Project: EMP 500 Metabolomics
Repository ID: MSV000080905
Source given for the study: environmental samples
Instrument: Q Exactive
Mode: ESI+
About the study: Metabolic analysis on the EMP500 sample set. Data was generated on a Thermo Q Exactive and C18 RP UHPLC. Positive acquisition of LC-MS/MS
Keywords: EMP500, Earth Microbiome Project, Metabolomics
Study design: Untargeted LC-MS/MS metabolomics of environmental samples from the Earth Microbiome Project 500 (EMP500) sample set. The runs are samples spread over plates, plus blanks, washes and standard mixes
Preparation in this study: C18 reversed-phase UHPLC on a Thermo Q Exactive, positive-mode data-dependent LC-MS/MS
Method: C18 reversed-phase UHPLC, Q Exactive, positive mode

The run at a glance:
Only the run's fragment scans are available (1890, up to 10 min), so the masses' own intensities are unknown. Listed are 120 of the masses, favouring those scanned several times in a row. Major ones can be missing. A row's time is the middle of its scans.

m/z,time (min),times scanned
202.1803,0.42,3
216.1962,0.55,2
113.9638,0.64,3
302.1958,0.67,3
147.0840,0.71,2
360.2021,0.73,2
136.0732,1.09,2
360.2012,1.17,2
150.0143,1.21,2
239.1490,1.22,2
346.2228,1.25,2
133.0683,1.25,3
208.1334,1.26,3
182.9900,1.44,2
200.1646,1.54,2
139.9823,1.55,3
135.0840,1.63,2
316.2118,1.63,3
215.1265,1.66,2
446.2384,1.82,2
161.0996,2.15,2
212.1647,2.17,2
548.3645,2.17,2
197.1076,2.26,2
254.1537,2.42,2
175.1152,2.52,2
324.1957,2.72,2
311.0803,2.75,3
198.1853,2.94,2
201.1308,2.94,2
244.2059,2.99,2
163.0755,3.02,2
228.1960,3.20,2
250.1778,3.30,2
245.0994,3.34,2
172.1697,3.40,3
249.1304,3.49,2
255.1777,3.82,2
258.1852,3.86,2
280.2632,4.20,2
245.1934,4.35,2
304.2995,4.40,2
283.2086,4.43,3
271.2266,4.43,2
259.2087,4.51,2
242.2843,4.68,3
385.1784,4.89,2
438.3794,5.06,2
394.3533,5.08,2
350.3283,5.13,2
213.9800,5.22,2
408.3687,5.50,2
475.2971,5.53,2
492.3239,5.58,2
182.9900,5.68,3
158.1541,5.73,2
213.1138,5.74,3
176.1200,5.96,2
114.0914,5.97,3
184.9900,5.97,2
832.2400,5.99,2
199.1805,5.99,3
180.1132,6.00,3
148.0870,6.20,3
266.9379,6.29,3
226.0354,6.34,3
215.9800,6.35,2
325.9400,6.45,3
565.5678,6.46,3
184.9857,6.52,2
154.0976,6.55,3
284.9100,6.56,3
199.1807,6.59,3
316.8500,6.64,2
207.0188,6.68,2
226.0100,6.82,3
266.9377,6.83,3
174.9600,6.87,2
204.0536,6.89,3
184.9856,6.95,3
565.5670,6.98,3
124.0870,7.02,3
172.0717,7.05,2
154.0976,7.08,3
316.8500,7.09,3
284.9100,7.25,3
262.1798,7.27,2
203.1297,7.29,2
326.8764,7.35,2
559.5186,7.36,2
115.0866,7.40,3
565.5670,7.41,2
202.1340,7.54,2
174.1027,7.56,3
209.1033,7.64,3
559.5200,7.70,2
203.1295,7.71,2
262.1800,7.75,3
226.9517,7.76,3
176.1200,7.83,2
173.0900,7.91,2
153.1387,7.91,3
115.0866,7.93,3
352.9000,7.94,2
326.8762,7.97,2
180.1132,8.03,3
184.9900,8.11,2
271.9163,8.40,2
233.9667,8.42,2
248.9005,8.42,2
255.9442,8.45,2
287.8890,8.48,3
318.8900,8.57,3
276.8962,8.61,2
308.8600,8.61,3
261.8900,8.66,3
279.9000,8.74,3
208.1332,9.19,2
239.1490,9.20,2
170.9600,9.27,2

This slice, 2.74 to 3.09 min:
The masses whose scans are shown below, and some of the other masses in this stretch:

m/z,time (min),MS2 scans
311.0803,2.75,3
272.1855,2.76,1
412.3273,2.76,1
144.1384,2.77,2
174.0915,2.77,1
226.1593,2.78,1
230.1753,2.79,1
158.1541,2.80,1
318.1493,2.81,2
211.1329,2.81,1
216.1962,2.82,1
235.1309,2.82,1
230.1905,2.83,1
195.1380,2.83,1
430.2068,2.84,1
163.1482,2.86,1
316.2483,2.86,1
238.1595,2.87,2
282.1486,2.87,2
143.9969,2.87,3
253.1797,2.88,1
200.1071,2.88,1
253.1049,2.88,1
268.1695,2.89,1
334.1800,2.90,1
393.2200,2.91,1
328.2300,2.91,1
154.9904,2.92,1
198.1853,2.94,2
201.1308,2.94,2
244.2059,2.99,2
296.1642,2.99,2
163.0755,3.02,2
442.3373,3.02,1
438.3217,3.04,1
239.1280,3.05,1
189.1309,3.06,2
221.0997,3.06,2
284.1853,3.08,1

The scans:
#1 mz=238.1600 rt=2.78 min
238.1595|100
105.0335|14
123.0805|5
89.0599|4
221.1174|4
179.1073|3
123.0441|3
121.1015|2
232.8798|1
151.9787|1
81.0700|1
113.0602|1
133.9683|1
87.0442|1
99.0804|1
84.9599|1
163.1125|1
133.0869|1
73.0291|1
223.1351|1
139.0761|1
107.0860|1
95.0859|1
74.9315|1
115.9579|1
Fragments with one fitting formula: 107.0860 C8H11+, 89.0599 C4H9O2+, 81.0700 C6H9+. Commonly read as 89.0599 (polyethylene glycol unit), though other structures fit. No formula scored well. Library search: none.

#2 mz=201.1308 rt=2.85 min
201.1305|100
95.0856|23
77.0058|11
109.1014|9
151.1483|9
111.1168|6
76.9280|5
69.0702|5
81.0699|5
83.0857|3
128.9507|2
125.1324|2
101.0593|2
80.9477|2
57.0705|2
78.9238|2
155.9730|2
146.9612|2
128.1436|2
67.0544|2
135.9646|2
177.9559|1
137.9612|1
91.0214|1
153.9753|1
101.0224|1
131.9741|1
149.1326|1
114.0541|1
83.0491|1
The ion is C11H21OS+. Confidence 0.99.
Fragment ions: 57.0705 C4H9+; 67.0544 C5H7+; 69.0702 C5H9+; 77.0058 C2H5OS+; 81.0699 C6H9+; 83.0491 C5H7O+; 83.0857 C6H11+; 91.0214 C3H7OS+; 95.0856 C7H11+; 109.1014 C8H13+ loss of C3H8OS; 111.1168 C8H15+ loss of C3H6OS; 125.1324 C9H17+ loss of C2H4OS; 149.1326 C11H17+; 151.1483 C11H19+ loss of H2OS; 201.1305 C11H21OS+ (precursor)

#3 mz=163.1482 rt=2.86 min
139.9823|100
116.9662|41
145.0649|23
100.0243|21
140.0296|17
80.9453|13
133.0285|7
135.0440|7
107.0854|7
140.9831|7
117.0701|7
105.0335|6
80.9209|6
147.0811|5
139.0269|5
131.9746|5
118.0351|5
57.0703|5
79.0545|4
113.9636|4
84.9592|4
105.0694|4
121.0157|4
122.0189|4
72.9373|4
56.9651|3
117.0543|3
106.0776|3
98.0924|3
The ion is C12H19+. This scan alone may not settle the call. Much of the strong signal is not assigned to this ion.

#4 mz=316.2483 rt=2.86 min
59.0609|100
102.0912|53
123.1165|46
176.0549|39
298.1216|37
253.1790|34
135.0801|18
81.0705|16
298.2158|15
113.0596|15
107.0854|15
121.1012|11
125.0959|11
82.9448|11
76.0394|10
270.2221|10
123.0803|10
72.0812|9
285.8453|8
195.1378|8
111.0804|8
Ion formula probably C17H34NO4+. Confidence 0.58.
Fragment ions: 81.0705 C6H9+; 107.0854 C8H11+; 111.0804 C7H11O+; 113.0596 C6H9O2+; 121.1012 C9H13+; 123.0803 C8H11O+; 123.1165 C9H15+; 125.0959 C8H13O+; 135.0801 C9H11O+; 253.1790 C15H25O3+

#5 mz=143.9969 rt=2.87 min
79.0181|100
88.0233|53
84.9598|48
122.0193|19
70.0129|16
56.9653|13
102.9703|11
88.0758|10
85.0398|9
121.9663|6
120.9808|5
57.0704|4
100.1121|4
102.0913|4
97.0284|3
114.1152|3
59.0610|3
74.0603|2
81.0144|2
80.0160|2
Fragments with one fitting formula: 79.0181 C5H3O+. No formula scored well. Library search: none.

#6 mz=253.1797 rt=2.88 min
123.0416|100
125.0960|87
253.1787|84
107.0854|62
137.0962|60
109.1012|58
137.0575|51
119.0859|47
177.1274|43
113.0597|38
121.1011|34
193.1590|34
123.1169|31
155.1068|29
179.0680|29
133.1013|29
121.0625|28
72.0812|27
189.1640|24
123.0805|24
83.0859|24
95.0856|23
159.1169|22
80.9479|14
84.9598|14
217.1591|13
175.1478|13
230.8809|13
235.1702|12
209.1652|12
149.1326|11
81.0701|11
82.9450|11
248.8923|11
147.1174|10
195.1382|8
Ion C15H25O3+, likely [M+H]+ of C15H24O3; structure open. Confidence 0.92.
Fragment ions: 81.0701 C6H9+; 83.0859 C6H11+; 95.0856 C7H11+; 107.0854 C8H11+; 109.1012 C8H13+; 113.0597 C6H9O2+; 119.0859 C9H11+; 121.1011 C9H13+; 123.0805 C8H11O+; 123.1169 C9H15+; 125.0960 C8H13O+; 133.1013 C10H13+; 137.0962 C9H13O+; 147.1174 C11H15+; 149.1326 C11H17+; 155.1068 C9H15O2+ loss of C6H10O; 159.1169 C12H15+; 175.1478 C13H19+ loss of C2H6O3; 177.1274 C12H17O+ loss of C3H8O2; 189.1640 C14H21+ loss of CH2O2 + H2O; 193.1590 C13H21O+ loss of C2H4O2; 195.1382 C12H19O2+ loss of C3H6O; 217.1591 C15H21O+ loss of 2 H2O; 235.1702 C15H23O2+ loss of H2O; 253.1787 C15H25O3+ (precursor)

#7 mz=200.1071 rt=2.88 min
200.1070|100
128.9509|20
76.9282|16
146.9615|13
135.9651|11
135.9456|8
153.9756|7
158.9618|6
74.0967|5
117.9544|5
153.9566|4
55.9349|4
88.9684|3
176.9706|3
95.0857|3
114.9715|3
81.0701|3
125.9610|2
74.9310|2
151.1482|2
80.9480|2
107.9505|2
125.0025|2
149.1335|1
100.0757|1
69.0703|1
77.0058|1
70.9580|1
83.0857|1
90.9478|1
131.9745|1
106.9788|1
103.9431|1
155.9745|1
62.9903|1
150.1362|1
Ion formula probably C13H14NO+. This spectrum alone may not be enough to confirm it.

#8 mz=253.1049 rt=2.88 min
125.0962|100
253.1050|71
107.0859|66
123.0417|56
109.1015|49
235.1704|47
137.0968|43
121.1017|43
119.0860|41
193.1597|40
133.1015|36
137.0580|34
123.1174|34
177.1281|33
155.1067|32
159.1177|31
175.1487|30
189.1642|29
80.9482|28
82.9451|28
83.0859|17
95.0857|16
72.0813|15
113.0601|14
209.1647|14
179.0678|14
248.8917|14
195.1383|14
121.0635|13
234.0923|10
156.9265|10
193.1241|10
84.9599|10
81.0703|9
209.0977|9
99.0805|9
Ion C11H18NaO5+, likely [M+Na]+ of C11H18O5; structure open. Confidence 0.79.
Fragment ions: 81.0703 C6H9+; 83.0859 C6H11+; 95.0857 C7H11+; 99.0805 C6H11O+; 107.0859 C8H11+; 109.1015 C8H13+; 113.0601 C6H9O2+; 119.0860 C9H11+; 121.0635 C6H10NaO+; 121.1017 C9H13+; 123.0417 C5H8NaO2+; 123.1174 C9H15+; 125.0962 C8H13O+; 133.1015 C10H13+; 137.0580 C6H10NaO2+; 137.0968 C9H13O+; 155.1067 C9H15O2+ loss of C2H3NaO3; 179.0678 C8H12NaO3+ loss of C3H6O2; 253.1050 C11H18NaO5+ (precursor)

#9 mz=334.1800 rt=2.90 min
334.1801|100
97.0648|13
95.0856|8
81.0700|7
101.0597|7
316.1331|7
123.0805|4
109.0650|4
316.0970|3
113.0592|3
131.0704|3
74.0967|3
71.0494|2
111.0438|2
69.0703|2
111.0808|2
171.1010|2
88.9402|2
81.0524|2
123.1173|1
Candidate ion formulas, none certain: C22H24NO2+, score 0.72. The first would be C22H23NO2 as [M+H]+. Under C22H24NO2+: assigned ions: 123.1173 C9H15+, 123.0805 C8H11O+, 113.0592 C6H9O2+, 111.0808 C7H11O+, 111.0438 C6H7O2+, 109.0650 C7H9O+, 101.0597 C5H9O2+, 97.0648 C6H9O+, 95.0856 C7H11+, 81.0700 C6H9+, 74.0967 C4H12N+, 71.0494 C4H7O+, 69.0703 C5H9+. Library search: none.

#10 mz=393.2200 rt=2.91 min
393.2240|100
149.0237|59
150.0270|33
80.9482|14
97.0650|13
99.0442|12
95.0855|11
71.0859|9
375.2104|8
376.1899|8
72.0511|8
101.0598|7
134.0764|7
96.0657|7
Losses from the precursor: H2O to 375.2104. Fragments with one fitting formula: 95.0855 C7H11+, 71.0859 C5H11+. No formula scored well. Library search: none.

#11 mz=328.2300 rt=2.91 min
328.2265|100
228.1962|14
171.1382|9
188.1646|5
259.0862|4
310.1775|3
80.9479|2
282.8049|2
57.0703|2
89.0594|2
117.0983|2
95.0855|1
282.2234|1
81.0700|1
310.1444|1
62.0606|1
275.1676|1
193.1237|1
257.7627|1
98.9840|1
Losses from the precursor: CH2O2 to 282.2234. Fragments with one fitting formula: 95.0855 C7H11+, 89.0594 C4H9O2+, 81.0700 C6H9+, 62.0606 C2H8NO+, 57.0703 C4H9+. Candidate ion formulas, none certain: C18H34NO2S+, score 0.22. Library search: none.

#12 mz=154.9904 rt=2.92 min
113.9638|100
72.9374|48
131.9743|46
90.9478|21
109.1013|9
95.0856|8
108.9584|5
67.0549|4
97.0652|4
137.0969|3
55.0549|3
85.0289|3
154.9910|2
Reads as inorganic or metal-containing ion. Confidence 0.80.

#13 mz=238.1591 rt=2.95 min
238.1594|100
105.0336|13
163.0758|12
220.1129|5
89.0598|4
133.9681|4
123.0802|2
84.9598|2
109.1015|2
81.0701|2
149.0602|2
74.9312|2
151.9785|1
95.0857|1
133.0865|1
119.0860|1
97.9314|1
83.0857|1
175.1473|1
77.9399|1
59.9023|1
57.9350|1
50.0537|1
Fragments with one fitting formula: 119.0860 C9H11+, 89.0598 C4H9O2+, 81.0701 C6H9+. Commonly read as 89.0598 (polyethylene glycol unit), though other structures fit. No formula scored well. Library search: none.

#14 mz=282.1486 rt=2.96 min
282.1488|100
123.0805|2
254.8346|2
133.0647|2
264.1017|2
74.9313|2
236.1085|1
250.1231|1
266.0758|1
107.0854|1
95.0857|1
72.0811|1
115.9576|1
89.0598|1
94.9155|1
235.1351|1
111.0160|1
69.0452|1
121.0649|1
Ion formula probably C18H20NO2+. Confidence 0.50.
Fragment ions: 72.0811 C4H10N+; 95.0857 C7H11+; 107.0854 C8H11+; 121.0649 C8H9O+; 123.0805 C8H11O+; 133.0647 C9H9O+; 235.1351 C17H17N+•; 236.1085 C16H14NO+ loss of C2H6O; 250.1231 C17H16NO+ loss of CH4O; 282.1488 C18H20NO2+ (precursor)

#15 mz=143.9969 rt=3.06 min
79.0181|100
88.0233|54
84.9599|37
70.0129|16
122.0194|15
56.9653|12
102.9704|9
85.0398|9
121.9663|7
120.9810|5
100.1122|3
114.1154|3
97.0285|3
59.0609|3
Fragments with one fitting formula: 79.0181 C5H3O+. No formula scored well. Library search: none.

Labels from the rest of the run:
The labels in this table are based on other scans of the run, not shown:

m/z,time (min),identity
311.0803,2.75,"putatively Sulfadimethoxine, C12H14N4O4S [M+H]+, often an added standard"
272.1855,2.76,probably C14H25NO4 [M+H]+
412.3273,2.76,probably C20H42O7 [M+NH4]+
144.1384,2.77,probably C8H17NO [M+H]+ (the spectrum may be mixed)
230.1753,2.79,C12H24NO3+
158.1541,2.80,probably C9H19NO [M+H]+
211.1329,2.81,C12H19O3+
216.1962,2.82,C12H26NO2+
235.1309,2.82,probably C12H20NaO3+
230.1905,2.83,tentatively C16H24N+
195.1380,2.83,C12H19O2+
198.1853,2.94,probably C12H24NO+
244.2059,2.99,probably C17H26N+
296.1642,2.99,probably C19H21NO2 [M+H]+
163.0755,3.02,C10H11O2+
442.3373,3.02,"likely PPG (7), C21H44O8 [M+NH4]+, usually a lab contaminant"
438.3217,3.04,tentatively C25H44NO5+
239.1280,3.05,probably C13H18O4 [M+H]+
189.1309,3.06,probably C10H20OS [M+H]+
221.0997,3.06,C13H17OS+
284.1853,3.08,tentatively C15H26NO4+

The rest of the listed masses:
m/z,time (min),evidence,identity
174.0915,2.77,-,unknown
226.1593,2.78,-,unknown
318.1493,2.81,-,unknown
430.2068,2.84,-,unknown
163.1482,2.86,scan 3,probably C12H19+ (the spectrum may be mixed)
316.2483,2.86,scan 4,tentatively C17H34NO4+
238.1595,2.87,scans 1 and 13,unknown
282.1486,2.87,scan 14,tentatively C18H20NO2+
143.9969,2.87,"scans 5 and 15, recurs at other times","unknown (perhaps background, or a peak's tail)"
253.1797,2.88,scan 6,probably C15H24O3 [M+H]+
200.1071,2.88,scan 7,tentatively C13H14NO+
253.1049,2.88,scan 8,probably C11H18O5 [M+Na]+
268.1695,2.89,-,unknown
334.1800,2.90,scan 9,unknown
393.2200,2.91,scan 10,unknown
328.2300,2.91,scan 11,unknown
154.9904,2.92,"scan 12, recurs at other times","probably an inorganic or metal-containing ion (perhaps background, or a peak's tail)"
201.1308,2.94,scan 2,C11H21OS+